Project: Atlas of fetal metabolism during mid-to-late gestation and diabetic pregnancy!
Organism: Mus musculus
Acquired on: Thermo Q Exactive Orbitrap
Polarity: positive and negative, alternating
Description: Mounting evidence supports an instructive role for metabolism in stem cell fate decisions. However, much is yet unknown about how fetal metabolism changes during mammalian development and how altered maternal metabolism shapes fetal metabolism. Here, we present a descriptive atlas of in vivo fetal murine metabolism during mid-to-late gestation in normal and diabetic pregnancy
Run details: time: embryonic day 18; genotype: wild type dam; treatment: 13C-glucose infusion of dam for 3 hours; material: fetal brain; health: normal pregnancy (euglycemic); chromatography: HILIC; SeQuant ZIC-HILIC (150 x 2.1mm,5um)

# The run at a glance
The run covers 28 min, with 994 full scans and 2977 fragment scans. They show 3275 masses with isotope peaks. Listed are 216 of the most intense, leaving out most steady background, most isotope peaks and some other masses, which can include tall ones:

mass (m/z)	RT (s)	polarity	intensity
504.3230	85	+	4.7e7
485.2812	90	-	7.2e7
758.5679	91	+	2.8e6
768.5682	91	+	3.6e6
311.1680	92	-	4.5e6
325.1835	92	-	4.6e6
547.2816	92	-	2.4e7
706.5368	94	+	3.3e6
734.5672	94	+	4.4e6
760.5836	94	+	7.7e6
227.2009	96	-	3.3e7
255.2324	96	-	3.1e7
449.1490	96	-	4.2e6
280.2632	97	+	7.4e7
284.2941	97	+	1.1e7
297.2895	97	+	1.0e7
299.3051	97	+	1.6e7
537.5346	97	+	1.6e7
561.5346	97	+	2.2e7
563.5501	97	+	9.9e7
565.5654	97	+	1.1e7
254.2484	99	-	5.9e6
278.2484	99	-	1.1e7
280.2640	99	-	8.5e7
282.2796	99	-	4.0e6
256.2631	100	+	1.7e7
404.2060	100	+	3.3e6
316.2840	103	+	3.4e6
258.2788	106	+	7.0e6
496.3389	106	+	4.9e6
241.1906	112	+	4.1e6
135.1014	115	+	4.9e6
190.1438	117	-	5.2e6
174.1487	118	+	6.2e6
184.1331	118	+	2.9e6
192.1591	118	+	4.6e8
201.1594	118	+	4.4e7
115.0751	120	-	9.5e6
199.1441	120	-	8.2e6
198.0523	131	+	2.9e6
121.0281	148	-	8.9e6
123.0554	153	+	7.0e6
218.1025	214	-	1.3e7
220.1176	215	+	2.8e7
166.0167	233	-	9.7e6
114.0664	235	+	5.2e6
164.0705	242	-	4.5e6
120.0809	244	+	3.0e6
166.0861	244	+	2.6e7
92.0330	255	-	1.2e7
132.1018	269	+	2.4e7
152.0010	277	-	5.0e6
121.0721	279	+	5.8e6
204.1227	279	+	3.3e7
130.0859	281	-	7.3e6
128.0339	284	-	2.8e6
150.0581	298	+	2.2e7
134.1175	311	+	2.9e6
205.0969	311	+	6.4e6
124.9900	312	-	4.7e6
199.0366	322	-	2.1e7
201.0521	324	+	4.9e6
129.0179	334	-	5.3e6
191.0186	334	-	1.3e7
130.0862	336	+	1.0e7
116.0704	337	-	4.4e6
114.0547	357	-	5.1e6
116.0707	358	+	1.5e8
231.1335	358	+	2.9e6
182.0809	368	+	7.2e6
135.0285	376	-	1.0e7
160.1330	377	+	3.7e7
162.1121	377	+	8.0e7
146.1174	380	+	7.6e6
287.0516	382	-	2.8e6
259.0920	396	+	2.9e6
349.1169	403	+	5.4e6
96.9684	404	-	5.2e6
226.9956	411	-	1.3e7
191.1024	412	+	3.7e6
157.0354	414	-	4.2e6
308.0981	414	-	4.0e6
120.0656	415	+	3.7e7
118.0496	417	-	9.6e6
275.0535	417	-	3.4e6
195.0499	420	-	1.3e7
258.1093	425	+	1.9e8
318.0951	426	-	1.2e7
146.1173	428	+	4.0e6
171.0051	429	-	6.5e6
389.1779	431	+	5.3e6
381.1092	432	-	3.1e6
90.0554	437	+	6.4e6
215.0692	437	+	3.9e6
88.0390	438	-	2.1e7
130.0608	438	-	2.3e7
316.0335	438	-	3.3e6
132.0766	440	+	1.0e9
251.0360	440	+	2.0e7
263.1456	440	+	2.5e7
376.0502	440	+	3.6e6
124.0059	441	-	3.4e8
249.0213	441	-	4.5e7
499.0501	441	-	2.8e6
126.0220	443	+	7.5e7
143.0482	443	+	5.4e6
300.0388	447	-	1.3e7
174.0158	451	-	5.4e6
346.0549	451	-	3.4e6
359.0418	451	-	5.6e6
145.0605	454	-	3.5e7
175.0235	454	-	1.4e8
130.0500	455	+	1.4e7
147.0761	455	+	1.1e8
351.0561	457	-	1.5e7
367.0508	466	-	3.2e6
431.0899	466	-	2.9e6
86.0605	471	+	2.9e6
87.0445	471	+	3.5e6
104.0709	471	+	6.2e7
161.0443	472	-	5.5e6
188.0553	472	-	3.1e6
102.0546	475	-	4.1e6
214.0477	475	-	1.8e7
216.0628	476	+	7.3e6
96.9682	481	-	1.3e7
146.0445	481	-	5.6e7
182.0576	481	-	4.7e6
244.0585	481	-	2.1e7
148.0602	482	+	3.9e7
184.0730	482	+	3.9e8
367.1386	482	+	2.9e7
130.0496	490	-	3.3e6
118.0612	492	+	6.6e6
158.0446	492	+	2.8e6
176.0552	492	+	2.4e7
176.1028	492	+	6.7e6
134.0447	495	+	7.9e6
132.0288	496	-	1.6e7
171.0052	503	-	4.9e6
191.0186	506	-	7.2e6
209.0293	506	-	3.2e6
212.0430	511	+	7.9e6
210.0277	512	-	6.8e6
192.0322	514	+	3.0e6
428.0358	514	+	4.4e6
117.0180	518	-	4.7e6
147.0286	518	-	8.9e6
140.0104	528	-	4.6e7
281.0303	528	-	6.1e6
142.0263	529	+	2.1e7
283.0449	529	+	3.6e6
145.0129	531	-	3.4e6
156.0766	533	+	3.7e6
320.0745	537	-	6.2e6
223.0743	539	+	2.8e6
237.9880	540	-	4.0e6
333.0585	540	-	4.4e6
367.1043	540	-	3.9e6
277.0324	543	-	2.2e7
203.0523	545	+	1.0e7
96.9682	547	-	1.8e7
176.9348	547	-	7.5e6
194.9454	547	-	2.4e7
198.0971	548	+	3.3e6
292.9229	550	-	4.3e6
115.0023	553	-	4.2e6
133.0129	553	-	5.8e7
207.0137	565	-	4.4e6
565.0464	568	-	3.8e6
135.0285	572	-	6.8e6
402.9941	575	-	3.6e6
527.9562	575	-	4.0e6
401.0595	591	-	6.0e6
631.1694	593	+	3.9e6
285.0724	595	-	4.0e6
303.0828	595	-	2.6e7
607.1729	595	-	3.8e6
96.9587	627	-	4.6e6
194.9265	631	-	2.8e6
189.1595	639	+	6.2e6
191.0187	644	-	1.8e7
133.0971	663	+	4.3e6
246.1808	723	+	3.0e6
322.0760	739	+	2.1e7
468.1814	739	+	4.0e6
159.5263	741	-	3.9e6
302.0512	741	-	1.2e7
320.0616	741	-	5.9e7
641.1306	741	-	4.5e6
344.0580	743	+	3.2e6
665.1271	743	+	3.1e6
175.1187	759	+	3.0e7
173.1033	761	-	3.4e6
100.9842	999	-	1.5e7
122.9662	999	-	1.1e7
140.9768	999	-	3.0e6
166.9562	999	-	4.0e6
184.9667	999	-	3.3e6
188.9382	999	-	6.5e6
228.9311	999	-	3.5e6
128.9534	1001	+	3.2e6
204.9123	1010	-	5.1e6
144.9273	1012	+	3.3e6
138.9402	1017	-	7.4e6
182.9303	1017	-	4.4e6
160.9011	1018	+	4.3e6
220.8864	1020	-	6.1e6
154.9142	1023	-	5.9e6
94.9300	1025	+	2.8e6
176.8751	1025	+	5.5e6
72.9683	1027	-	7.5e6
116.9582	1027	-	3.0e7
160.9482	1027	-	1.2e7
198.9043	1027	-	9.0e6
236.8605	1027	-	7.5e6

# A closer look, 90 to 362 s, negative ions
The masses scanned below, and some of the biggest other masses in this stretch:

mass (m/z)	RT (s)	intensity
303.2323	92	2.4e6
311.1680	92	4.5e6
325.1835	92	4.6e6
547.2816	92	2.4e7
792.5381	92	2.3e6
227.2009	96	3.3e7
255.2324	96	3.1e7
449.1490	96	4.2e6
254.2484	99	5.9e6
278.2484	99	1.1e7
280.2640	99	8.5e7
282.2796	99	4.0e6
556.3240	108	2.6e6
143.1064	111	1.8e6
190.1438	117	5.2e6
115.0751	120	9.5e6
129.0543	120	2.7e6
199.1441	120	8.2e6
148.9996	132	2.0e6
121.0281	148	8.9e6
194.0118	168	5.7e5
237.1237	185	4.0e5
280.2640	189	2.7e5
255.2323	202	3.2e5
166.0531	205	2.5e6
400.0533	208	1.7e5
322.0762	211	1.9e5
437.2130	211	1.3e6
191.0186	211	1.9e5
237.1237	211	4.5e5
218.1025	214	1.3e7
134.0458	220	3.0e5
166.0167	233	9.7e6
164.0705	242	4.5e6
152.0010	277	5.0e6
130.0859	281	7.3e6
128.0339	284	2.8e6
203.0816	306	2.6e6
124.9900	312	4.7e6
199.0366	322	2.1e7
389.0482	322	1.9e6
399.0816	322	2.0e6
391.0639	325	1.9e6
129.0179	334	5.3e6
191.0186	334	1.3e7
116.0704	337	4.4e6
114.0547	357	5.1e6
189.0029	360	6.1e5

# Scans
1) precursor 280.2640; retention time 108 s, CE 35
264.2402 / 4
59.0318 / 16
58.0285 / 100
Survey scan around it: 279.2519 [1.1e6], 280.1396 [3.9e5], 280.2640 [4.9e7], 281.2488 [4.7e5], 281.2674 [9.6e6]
Best ion formula, uncertain: C18H34NO-.

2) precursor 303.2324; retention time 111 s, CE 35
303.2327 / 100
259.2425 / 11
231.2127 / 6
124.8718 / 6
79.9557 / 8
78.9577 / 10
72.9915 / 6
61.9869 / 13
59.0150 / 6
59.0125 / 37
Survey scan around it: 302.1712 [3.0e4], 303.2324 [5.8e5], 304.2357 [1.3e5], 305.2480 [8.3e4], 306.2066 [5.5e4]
Ion formula C20H31O2-; adduct and structure open.

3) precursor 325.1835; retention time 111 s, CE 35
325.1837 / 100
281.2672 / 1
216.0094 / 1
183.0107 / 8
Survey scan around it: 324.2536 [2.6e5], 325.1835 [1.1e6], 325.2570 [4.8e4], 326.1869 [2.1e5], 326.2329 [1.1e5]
Best ion formula, uncertain: C18H29O3S-.

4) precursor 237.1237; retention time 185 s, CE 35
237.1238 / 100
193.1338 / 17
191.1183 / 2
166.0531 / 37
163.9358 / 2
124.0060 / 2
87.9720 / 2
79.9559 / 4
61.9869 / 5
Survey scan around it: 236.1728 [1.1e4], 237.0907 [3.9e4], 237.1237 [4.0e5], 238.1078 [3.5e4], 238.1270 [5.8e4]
Best ion formula, uncertain: C12H17N2O3-. This scan alone may not settle the call.

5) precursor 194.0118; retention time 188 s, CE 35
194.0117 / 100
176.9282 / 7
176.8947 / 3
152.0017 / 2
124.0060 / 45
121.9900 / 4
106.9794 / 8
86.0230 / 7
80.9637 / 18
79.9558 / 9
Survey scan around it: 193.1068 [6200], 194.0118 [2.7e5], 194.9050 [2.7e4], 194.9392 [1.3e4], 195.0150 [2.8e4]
Ion C5H8NO5S-, likely [M-H]- of C5H9NO5S; structure open.

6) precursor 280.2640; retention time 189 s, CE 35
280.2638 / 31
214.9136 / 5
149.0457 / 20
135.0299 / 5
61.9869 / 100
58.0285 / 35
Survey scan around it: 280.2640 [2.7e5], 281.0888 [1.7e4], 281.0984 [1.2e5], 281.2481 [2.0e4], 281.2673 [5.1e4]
Ion formula C18H34NO-; adduct and structure open. This scan alone may not settle the call. Some main peaks are unassigned, so the spectrum may be mixed.

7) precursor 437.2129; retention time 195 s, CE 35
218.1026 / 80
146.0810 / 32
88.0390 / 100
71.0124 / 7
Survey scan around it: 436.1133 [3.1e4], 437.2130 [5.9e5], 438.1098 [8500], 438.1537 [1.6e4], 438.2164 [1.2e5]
Ion formula C18H33N2O10-; adduct and structure open.

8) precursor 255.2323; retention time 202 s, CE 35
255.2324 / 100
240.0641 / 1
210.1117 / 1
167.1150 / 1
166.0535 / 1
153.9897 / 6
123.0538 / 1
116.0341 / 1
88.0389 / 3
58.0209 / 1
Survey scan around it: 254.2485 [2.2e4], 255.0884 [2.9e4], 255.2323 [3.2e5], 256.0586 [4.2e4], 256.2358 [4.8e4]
Ion formula C16H31O2-; adduct and structure open.

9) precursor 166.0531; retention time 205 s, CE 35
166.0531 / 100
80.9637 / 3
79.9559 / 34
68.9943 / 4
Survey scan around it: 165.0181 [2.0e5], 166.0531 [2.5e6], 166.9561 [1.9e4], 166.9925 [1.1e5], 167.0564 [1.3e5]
Likely inorganic or metal-containing ion. This scan alone may not settle the call.

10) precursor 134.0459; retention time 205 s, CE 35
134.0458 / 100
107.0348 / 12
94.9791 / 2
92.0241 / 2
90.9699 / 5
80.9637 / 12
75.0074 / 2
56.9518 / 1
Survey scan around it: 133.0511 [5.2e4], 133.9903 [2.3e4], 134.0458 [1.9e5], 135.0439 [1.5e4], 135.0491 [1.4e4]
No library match. No formula scored well. Precursor loses HCN to 107.0348. Fragments with one fitting formula: 107.0348 C3H7O4-.

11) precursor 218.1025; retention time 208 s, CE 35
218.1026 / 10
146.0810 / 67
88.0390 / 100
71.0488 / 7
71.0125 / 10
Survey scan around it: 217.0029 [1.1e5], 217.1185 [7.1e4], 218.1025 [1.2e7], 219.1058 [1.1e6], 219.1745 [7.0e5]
pantothenic acid, CC(C)(CO)C(O)C(=O)NCCC(=O)O; C9H17NO5, [M-H]-. No standard was run.

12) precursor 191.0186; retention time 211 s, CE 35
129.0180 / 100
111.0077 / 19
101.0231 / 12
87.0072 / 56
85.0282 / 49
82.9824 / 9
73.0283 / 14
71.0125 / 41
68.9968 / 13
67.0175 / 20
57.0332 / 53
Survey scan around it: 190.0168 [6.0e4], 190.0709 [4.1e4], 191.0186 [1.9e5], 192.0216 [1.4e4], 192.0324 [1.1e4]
Ion formula C6H7O7-; adduct and structure open.

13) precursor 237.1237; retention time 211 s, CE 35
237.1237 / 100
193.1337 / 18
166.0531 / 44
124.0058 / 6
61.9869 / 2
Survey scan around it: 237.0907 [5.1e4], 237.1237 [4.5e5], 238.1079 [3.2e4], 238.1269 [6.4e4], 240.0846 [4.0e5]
Best ion formula, uncertain: C12H17N2O3-. This scan alone may not settle the call.

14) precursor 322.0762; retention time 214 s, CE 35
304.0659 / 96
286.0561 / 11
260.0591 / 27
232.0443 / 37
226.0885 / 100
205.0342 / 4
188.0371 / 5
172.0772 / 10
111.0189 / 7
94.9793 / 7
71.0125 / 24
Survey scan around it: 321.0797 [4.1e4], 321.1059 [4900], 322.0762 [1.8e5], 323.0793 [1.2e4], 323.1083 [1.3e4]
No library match. No formula scored well. Precursor loses H2O to 304.0659, 2 H2O to 286.0561.

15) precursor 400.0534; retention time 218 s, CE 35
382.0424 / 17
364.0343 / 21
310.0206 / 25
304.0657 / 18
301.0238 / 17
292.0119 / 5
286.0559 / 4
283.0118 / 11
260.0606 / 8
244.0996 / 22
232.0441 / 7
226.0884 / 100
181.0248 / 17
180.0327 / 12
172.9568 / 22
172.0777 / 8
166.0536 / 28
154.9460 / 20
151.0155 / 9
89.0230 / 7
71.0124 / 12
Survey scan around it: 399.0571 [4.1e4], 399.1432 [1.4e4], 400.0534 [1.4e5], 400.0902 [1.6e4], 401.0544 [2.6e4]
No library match. No formula scored well. Precursor loses H2O to 382.0424, 2 H2O to 364.0343.

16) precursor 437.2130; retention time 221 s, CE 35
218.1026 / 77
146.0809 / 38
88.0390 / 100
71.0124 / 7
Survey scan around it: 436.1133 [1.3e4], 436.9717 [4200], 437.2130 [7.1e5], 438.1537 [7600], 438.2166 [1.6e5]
This mass peaks at the same time as that of scan 11, and the two masses fit one molecule, C9H17NO5, as [M-H]- there and [2M-H]- here. So this ion is probably C18H33N2O10-.

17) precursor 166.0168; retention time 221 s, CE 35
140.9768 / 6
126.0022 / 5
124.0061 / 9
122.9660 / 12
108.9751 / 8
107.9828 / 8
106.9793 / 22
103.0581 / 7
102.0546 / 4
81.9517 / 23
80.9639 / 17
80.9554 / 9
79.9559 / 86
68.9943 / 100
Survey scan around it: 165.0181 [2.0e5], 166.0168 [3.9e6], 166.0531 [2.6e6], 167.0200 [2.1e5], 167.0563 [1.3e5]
Likely inorganic or metal-containing ion.

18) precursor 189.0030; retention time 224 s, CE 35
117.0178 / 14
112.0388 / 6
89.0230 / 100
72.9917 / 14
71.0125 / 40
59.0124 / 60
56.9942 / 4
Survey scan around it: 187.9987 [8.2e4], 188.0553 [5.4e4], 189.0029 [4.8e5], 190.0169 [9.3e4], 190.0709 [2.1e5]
Best ion formula, uncertain: C6H5O7-. This scan alone may not settle the call.

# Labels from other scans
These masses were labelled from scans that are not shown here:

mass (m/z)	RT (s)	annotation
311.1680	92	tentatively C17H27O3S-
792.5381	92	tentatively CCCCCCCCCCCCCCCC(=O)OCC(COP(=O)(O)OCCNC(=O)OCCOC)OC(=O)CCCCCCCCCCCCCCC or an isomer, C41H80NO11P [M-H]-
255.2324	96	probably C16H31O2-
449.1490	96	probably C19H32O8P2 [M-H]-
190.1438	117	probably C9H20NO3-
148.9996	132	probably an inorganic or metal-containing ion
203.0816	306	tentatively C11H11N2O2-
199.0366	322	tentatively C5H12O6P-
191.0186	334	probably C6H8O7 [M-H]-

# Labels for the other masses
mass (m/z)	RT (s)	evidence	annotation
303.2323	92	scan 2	probably C20H31O2-
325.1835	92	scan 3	tentatively C18H29O3S-
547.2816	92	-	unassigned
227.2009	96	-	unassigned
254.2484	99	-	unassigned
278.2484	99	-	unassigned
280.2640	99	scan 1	tentatively C18H34NO-
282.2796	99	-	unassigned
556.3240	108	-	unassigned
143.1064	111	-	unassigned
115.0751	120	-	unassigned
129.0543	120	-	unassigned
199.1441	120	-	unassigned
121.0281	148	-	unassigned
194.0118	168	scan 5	probably C5H9NO5S [M-H]-
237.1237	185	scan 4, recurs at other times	tentatively C12H17N2O3- (perhaps background, or a peak's tail)
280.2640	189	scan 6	probably C18H34NO- (the spectrum may be mixed)
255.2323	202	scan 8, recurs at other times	probably C16H31O2- (perhaps background, or a peak's tail)
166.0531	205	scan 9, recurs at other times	probably an inorganic or metal-containing ion (perhaps background, or a peak's tail)
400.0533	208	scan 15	unassigned
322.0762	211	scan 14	unassigned
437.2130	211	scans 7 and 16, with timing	probably [2M-H]- of the molecule that gives 218.1025 (likely pantothenic acid)
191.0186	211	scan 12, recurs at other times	probably C6H7O7- (perhaps background, or a peak's tail)
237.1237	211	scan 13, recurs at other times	tentatively C12H17N2O3- (perhaps background, or a peak's tail)
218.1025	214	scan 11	likely pantothenic acid, C9H17NO5 [M-H]-
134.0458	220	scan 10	unassigned
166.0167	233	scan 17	probably an inorganic or metal-containing ion
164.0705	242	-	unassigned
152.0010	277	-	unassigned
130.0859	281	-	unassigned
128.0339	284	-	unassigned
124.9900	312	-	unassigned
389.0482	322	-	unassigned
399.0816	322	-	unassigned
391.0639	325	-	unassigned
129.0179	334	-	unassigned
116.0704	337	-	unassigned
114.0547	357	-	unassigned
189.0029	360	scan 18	tentatively C6H5O7-

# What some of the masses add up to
- At 214 s, 2 masses probably come from one molecule, likely pantothenic acid (C9H17NO5): 218.1025 [M-H]- and 437.2130 [2M-H]-.